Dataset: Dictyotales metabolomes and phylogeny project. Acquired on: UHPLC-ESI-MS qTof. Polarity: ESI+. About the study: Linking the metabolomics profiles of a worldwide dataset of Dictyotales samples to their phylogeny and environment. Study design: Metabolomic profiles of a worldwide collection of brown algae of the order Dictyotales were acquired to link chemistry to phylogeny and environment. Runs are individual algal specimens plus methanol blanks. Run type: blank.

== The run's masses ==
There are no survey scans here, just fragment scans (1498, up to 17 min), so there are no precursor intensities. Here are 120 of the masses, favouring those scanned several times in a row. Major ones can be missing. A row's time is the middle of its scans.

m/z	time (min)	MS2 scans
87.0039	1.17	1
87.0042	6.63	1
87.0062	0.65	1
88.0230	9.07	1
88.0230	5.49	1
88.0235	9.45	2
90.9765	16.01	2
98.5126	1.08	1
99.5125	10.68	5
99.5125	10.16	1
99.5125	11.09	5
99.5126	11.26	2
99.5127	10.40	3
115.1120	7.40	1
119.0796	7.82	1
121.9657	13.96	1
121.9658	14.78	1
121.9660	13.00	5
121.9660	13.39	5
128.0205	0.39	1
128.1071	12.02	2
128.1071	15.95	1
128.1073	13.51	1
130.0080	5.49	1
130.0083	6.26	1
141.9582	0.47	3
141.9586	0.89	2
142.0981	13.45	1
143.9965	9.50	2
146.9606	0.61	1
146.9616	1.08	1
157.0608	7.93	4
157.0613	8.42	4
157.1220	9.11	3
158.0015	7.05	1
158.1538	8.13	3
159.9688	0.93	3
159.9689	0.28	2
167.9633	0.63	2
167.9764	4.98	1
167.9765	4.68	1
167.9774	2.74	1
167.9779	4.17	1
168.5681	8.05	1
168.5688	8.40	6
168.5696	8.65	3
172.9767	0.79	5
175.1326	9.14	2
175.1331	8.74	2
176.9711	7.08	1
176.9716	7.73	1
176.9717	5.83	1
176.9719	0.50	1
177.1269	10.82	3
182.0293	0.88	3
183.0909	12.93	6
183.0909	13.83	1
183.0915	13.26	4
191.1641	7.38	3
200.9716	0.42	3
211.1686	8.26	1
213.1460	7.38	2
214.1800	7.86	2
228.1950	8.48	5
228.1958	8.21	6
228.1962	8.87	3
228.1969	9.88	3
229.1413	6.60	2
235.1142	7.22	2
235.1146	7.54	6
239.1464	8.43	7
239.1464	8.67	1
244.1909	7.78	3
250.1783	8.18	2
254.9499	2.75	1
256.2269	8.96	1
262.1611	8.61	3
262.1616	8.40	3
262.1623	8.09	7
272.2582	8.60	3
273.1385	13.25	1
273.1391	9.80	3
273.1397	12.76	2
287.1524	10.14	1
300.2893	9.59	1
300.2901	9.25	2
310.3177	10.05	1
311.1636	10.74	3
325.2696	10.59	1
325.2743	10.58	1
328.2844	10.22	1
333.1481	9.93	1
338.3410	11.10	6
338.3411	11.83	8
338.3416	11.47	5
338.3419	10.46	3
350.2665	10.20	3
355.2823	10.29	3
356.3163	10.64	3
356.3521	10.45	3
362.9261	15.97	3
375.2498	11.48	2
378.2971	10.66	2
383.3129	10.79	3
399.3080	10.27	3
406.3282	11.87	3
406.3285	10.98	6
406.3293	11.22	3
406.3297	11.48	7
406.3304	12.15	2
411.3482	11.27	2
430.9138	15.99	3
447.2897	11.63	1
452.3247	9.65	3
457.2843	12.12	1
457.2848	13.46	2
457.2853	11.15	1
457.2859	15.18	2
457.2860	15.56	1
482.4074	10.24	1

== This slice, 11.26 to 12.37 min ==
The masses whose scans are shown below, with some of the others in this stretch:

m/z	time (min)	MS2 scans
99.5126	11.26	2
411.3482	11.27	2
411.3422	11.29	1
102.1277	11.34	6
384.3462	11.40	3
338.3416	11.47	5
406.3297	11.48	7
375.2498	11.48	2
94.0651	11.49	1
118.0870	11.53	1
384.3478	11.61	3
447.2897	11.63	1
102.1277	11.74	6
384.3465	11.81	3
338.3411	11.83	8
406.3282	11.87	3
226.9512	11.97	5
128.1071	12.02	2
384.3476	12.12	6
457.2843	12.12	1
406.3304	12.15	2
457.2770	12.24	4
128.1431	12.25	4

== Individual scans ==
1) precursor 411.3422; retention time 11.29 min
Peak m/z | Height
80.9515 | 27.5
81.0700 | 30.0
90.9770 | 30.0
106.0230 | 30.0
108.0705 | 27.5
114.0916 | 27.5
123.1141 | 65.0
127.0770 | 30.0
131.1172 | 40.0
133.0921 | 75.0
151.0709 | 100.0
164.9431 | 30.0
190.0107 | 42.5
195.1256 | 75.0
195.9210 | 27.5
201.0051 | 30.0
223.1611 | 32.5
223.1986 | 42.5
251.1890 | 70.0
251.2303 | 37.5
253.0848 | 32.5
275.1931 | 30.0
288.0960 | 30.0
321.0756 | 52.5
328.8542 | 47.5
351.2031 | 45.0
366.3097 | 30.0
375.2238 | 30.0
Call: Unknown.

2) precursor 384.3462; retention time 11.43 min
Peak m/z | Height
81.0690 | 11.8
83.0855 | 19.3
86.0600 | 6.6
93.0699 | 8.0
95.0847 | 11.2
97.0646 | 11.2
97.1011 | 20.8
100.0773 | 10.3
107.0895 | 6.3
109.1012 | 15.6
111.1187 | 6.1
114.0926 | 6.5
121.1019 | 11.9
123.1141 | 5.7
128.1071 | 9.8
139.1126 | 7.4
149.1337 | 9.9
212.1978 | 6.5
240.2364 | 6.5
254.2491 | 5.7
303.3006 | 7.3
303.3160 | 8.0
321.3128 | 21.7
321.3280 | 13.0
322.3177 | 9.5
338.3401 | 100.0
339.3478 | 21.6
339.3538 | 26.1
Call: The ion is C23H46NO3+.
Peaks: 81.0690 = C6H9+ | 83.0855 = C6H11+ | 86.0600 = C4H8NO+ | 93.0699 = C7H9+ | 95.0847 = C7H11+ | 97.0646 = C6H9O+ | 97.1011 = C7H13+ | 109.1012 = C8H13+ | 121.1019 = C9H13+ | 128.1071 = C7H14NO+ | 139.1126 = C9H15O+ | 254.2491 = C16H32NO+ | 338.3401 = C22H44NO+ (CH2O2 lost)

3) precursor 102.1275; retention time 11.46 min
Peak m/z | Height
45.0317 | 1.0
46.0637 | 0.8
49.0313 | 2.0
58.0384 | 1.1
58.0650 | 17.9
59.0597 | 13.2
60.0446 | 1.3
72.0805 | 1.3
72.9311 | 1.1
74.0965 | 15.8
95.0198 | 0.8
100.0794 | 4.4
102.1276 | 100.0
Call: Tentative composition C6H16N+. The call may need more than this one scan.
Possible structures for C6H15N [M+H]+ (probability): Triethylamine, CCN(CC)CC (28%) | hexylamine, CCCCCCN (20%) | other (52%)
Peaks: 58.0650 = C3H8N+ (C3H8 lost) | 72.0805 = C4H10N+ (C2H6 lost) | 74.0965 = C4H12N+ (C2H4 lost) | 102.1276 = C6H16N+ (precursor)

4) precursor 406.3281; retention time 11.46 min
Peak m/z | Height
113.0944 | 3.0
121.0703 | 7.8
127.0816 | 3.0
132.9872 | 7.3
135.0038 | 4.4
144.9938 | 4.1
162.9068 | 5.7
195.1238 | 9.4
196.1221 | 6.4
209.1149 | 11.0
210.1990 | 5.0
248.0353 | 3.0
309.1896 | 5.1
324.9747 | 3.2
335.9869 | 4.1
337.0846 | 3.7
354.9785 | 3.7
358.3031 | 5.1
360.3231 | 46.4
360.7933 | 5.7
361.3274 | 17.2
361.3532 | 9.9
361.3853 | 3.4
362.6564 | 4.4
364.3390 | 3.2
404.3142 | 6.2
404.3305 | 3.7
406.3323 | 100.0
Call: Tentative composition C25H44NO3+. This scan alone may not settle the call.

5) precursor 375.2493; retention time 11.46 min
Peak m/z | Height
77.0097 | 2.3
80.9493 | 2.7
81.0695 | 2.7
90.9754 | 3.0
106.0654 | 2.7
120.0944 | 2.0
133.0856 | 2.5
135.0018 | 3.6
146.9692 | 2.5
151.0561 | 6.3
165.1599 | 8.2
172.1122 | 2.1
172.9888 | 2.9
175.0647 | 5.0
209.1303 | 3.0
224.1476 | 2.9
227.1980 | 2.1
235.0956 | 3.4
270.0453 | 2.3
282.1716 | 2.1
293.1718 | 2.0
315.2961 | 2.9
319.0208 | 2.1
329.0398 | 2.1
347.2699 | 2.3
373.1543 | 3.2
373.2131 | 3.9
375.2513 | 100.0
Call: No annotation.

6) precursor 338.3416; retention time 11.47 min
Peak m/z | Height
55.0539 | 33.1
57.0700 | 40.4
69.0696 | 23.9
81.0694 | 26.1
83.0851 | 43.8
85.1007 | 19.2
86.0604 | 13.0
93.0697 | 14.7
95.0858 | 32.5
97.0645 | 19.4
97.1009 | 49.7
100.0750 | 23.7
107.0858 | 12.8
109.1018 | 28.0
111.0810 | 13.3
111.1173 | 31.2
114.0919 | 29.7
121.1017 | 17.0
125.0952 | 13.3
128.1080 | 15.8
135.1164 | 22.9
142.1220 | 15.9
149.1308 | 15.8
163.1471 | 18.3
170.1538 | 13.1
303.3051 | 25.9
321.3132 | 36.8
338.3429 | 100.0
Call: The ion is C22H44NO+. Likely class: Fatty Acyls.
Peaks: 55.0539 = C4H7+ | 57.0700 = C4H9+ | 69.0696 = C5H9+ | 81.0694 = C6H9+ | 83.0851 = C6H11+ | 85.1007 = C6H13+ | 86.0604 = C4H8NO+ | 93.0697 = C7H9+ | 95.0858 = C7H11+ | 97.0645 = C6H9O+ | 97.1009 = C7H13+ | 100.0750 = C5H10NO+ | 107.0858 = C8H11+ | 109.1018 = C8H13+ | 111.0810 = C7H11O+ | 111.1173 = C8H15+ | 114.0919 = C6H12NO+ | 121.1017 = C9H13+ | 125.0952 = C8H13O+ | 135.1164 = C10H15+ | 142.1220 = C8H16NO+ | 170.1538 = C10H20NO+ | 303.3051 = C22H39+ (H2O + NH3 lost) | 338.3429 = C22H44NO+ (precursor)

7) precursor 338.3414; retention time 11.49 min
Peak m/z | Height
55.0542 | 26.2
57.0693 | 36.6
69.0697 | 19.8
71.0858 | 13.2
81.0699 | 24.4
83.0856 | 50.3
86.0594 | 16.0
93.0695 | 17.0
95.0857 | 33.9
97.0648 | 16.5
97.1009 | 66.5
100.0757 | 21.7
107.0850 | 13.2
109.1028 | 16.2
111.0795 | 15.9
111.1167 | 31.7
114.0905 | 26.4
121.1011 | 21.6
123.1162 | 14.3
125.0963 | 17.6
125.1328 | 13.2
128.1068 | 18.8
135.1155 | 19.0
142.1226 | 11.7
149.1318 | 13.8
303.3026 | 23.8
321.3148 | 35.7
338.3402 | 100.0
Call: The ion is C22H44NO+.
Peaks: 55.0542 = C4H7+ | 57.0693 = C4H9+ | 69.0697 = C5H9+ | 71.0858 = C5H11+ | 81.0699 = C6H9+ | 83.0856 = C6H11+ | 86.0594 = C4H8NO+ | 93.0695 = C7H9+ | 95.0857 = C7H11+ | 97.0648 = C6H9O+ | 97.1009 = C7H13+ | 100.0757 = C5H10NO+ | 107.0850 = C8H11+ | 111.0795 = C7H11O+ | 111.1167 = C8H15+ | 114.0905 = C6H12NO+ | 121.1011 = C9H13+ | 123.1162 = C9H15+ | 125.0963 = C8H13O+ | 125.1328 = C9H17+ | 128.1068 = C7H14NO+ | 142.1226 = C8H16NO+ | 149.1318 = C11H17+ | 321.3148 = C22H41O+ (NH3 lost) | 338.3402 = C22H44NO+ (precursor)

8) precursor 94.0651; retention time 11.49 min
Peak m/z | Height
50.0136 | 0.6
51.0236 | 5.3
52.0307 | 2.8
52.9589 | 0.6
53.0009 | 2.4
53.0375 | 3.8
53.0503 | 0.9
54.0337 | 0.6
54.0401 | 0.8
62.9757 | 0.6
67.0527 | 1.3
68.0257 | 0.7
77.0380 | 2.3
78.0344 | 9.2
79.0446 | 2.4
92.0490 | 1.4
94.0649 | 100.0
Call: The ion is C6H8N+. This scan alone may not settle the call.
Peaks: 51.0236 = C4H3+ (C2H5N lost) | 54.0337 = C3H4N+ (C3H4 lost) | 77.0380 = C6H5+ (NH3 lost) | 78.0344 = C5H4N+ (CH4 lost) | 94.0649 = C6H8N+ (precursor)

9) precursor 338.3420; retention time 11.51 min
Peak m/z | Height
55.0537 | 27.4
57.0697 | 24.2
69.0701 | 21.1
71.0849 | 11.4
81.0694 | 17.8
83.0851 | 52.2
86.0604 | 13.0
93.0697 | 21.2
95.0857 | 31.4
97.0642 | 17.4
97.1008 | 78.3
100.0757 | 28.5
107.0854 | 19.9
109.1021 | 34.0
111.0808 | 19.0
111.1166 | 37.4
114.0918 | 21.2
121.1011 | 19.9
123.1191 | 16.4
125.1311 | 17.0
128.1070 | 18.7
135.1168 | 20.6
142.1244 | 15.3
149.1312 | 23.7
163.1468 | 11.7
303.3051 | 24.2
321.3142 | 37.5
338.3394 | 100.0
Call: Likely formula C22H43NO ([M+H]+, ion C22H44NO+). Likely class: Fatty Acyls.
Peaks: 55.0537 = C4H7+ | 57.0697 = C4H9+ | 69.0701 = C5H9+ | 71.0849 = C5H11+ | 81.0694 = C6H9+ | 83.0851 = C6H11+ | 86.0604 = C4H8NO+ | 93.0697 = C7H9+ | 95.0857 = C7H11+ | 97.0642 = C6H9O+ | 97.1008 = C7H13+ | 100.0757 = C5H10NO+ | 107.0854 = C8H11+ | 109.1021 = C8H13+ | 111.0808 = C7H11O+ | 111.1166 = C8H15+ | 114.0918 = C6H12NO+ | 121.1011 = C9H13+ | 128.1070 = C7H14NO+ | 135.1168 = C10H15+ | 303.3051 = C22H39+ (H2O + NH3 lost) | 321.3142 = C22H41O+ (NH3 lost) | 338.3394 = C22H44NO+ (precursor)

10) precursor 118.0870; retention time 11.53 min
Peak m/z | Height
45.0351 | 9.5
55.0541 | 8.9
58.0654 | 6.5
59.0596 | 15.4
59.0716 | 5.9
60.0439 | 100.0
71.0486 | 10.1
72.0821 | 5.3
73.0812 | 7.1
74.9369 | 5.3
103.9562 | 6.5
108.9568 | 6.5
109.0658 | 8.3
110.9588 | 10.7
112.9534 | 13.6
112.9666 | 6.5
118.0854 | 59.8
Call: Unassigned.

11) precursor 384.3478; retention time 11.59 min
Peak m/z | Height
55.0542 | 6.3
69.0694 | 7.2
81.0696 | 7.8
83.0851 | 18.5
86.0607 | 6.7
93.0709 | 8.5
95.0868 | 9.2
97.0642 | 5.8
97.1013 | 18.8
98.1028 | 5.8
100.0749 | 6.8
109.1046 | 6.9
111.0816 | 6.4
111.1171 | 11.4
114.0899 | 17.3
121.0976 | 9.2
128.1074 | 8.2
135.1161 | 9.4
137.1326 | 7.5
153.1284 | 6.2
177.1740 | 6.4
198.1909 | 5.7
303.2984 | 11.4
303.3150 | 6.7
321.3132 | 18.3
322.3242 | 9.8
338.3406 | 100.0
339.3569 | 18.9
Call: The ion is C23H46NO3+.
Peaks: 55.0542 = C4H7+ | 69.0694 = C5H9+ | 81.0696 = C6H9+ | 83.0851 = C6H11+ | 86.0607 = C4H8NO+ | 97.0642 = C6H9O+ | 97.1013 = C7H13+ | 100.0749 = C5H10NO+ | 111.1171 = C8H15+ | 128.1074 = C7H14NO+ | 135.1161 = C10H15+ | 137.1326 = C10H17+ | 338.3406 = C22H44NO+ (CH2O2 lost)

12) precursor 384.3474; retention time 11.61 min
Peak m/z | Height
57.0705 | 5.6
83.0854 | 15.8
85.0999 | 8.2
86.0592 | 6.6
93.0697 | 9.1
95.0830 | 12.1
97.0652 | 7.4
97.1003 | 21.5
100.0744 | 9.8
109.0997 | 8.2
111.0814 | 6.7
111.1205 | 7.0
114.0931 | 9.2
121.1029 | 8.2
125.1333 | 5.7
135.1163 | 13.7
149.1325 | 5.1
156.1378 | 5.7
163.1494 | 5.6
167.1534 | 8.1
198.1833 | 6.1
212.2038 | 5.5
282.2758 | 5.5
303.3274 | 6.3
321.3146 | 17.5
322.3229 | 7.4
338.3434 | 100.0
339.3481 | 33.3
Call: The ion is C23H46NO3+.
Peaks: 57.0705 = C4H9+ | 83.0854 = C6H11+ | 86.0592 = C4H8NO+ | 93.0697 = C7H9+ | 97.0652 = C6H9O+ | 97.1003 = C7H13+ | 111.0814 = C7H11O+ | 125.1333 = C9H17+ | 135.1163 = C10H15+ | 149.1325 = C11H17+ | 156.1378 = C9H18NO+ | 321.3146 = C22H41O+ (CH5NO2 lost) | 338.3434 = C22H44NO+ (CH2O2 lost)

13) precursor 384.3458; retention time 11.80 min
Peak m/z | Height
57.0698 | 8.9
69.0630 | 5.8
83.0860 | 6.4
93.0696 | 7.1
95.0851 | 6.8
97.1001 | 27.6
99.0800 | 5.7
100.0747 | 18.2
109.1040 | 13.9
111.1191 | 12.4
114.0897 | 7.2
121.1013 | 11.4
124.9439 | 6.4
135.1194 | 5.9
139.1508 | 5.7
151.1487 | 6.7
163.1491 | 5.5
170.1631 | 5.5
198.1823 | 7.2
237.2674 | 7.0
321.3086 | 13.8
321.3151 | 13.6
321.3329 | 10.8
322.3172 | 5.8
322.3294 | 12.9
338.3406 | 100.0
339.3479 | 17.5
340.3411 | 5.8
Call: The ion is C23H46NO3+.
Peaks: 57.0698 = C4H9+ | 83.0860 = C6H11+ | 93.0696 = C7H9+ | 95.0851 = C7H11+ | 99.0800 = C6H11O+ | 100.0747 = C5H10NO+ | 121.1013 = C9H13+ | 151.1487 = C11H19+ | 163.1491 = C12H19+ | 321.3151 = C22H41O+ (CH5NO2 lost) | 338.3406 = C22H44NO+ (CH2O2 lost)

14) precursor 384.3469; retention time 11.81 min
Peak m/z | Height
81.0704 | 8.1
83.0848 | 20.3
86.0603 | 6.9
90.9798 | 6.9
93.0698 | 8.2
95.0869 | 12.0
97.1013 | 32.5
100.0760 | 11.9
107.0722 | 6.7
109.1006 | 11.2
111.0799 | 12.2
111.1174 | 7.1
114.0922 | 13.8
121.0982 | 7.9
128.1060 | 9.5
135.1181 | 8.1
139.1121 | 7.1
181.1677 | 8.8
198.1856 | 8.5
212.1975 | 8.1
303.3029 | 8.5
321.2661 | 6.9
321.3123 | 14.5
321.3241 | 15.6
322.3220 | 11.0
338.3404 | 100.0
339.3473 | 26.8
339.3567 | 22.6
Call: The ion is C23H46NO3+.
Peaks: 81.0704 = C6H9+ | 83.0848 = C6H11+ | 86.0603 = C4H8NO+ | 93.0698 = C7H9+ | 97.1013 = C7H13+ | 100.0760 = C5H10NO+ | 109.1006 = C8H13+ | 111.0799 = C7H11O+ | 111.1174 = C8H15+ | 114.0922 = C6H12NO+ | 128.1060 = C7H14NO+ | 139.1121 = C9H15O+ | 198.1856 = C12H24NO+ | 303.3029 = C22H39+ | 338.3404 = C22H44NO+ (CH2O2 lost)

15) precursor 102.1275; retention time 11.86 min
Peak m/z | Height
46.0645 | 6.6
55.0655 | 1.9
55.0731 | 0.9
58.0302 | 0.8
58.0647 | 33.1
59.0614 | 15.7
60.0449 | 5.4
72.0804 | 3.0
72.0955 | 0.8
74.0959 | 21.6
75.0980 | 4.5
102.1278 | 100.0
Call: Likely Triethylamine, CCN(CC)CC (C6H15N, [M+H]+). Likely class: Organonitrogen compounds.
Possible structures for C6H15N [M+H]+ (probability): Triethylamine, CCN(CC)CC (82%) | other (18%)
Peaks: 46.0645 = C2H8N+ (C4H8 lost) | 58.0647 = C3H8N+ (C3H8 lost) | 72.0804 = C4H10N+ (C2H6 lost) | 74.0959 = C4H12N+ (C2H4 lost) | 102.1278 = C6H16N+ (precursor)

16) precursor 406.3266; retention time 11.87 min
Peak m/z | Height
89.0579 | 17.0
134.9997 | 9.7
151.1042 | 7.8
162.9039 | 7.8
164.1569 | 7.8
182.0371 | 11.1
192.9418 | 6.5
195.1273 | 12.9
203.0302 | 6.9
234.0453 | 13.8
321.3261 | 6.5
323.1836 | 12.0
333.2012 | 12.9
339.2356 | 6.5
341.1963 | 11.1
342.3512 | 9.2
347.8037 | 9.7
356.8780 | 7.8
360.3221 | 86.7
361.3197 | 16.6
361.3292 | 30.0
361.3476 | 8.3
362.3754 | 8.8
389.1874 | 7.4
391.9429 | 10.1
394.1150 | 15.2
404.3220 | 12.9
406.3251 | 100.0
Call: Formula candidates: C20H44N3O5+, score 0.11. Neutral losses: CH2O2 to 360.3221.

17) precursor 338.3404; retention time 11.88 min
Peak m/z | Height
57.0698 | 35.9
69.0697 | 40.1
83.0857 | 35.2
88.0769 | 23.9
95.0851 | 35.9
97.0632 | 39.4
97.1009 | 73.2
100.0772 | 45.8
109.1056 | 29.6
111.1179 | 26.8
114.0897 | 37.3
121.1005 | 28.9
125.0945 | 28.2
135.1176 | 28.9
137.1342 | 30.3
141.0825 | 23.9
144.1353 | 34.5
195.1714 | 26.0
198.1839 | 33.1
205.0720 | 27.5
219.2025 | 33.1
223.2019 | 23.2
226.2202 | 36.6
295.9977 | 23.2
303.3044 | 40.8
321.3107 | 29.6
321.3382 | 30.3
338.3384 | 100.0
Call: Neutral losses: H2O + NH3 to 303.3044.

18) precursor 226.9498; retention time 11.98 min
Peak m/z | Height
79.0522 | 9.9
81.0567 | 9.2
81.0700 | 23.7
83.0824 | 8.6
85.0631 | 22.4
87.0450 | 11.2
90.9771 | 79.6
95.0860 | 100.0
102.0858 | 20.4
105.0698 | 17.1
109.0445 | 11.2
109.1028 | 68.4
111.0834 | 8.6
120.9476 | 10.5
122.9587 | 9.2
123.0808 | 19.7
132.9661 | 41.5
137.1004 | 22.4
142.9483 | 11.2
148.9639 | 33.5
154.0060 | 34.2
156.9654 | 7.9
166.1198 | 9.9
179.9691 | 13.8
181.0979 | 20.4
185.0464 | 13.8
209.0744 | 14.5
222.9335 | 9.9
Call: No annotation.

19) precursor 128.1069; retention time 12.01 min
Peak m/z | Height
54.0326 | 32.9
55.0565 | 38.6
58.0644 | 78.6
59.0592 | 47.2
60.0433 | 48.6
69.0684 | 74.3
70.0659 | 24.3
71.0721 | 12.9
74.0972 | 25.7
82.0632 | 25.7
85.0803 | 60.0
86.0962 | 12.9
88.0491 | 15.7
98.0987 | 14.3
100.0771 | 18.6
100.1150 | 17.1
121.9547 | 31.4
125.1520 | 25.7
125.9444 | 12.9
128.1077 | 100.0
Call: The ion is C7H14NO+. This scan alone may not settle the call.

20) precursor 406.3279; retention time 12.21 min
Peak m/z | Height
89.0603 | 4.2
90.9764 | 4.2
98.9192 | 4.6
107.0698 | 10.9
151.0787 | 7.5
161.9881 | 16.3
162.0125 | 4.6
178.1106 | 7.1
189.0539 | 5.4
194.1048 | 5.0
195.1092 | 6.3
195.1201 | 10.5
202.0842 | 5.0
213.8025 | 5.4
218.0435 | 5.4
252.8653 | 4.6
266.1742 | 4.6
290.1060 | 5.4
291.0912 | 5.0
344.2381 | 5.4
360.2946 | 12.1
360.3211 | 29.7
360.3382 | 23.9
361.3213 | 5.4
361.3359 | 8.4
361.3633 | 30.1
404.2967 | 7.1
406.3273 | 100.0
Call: The ion is C23H45NNaO3+. This ion alone may not settle the call.

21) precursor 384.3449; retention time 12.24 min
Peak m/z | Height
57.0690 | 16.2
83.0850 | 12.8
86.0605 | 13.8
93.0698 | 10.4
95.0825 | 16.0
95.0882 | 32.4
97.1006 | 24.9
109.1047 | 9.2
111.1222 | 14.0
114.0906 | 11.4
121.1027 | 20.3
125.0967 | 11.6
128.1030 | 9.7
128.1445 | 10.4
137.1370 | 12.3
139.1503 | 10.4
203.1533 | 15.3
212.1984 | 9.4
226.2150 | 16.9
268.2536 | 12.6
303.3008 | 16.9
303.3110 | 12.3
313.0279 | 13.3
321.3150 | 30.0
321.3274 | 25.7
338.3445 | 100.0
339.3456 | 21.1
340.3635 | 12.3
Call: The ion is C23H46NO3+. This scan alone may not settle the call.

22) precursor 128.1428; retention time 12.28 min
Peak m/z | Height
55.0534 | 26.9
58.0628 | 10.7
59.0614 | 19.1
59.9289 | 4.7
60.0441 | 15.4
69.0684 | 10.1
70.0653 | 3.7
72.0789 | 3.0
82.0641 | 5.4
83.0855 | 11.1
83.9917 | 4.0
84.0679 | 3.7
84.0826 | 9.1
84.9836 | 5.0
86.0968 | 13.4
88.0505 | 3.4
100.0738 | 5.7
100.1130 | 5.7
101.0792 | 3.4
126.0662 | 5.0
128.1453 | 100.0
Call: Neutral losses: C3H6 to 86.0968, C2H7N to 83.0855, C3H9N to 69.0684.

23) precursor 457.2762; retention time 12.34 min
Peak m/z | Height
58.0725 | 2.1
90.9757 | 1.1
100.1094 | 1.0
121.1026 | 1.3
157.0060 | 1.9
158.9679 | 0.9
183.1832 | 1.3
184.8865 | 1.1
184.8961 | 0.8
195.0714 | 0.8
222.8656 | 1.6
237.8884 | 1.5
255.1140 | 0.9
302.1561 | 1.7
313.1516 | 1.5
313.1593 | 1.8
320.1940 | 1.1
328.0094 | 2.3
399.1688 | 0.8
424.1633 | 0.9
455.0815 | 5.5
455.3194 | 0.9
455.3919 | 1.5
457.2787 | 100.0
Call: The ion is C22H42NaO8+. This ion alone may not settle the call.

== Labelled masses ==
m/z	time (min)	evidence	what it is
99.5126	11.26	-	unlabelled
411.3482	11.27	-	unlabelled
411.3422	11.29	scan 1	unlabelled
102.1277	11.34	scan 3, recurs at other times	tentatively C6H16N+ (perhaps background, or a peak's tail)
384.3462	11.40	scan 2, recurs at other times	C23H46NO3+ (perhaps background, or a peak's tail)
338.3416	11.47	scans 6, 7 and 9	probably C22H43NO [M+H]+
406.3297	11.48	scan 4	tentatively C25H44NO3+
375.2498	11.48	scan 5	unlabelled
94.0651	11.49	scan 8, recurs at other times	probably C6H8N+ (perhaps background, or a peak's tail)
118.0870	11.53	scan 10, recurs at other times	unlabelled (perhaps background, or a peak's tail)
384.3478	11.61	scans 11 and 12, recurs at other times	C23H46NO3+ (perhaps background, or a peak's tail)
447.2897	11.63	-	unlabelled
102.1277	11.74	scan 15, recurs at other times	likely Triethylamine, C6H15N [M+H]+, usually a lab contaminant (perhaps background, or a peak's tail)
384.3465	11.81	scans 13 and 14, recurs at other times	C23H46NO3+ (perhaps background, or a peak's tail)
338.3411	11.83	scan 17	unlabelled
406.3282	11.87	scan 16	unlabelled
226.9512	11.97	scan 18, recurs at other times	unlabelled (perhaps background, or a peak's tail)
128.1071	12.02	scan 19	probably C7H14NO+
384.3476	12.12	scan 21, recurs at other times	probably C23H46NO3+ (perhaps background, or a peak's tail)
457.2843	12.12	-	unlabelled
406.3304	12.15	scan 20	probably C23H45NNaO3+
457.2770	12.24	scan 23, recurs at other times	probably C22H42NaO8+ (perhaps background, or a peak's tail)
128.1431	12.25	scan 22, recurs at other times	unlabelled (perhaps background, or a peak's tail)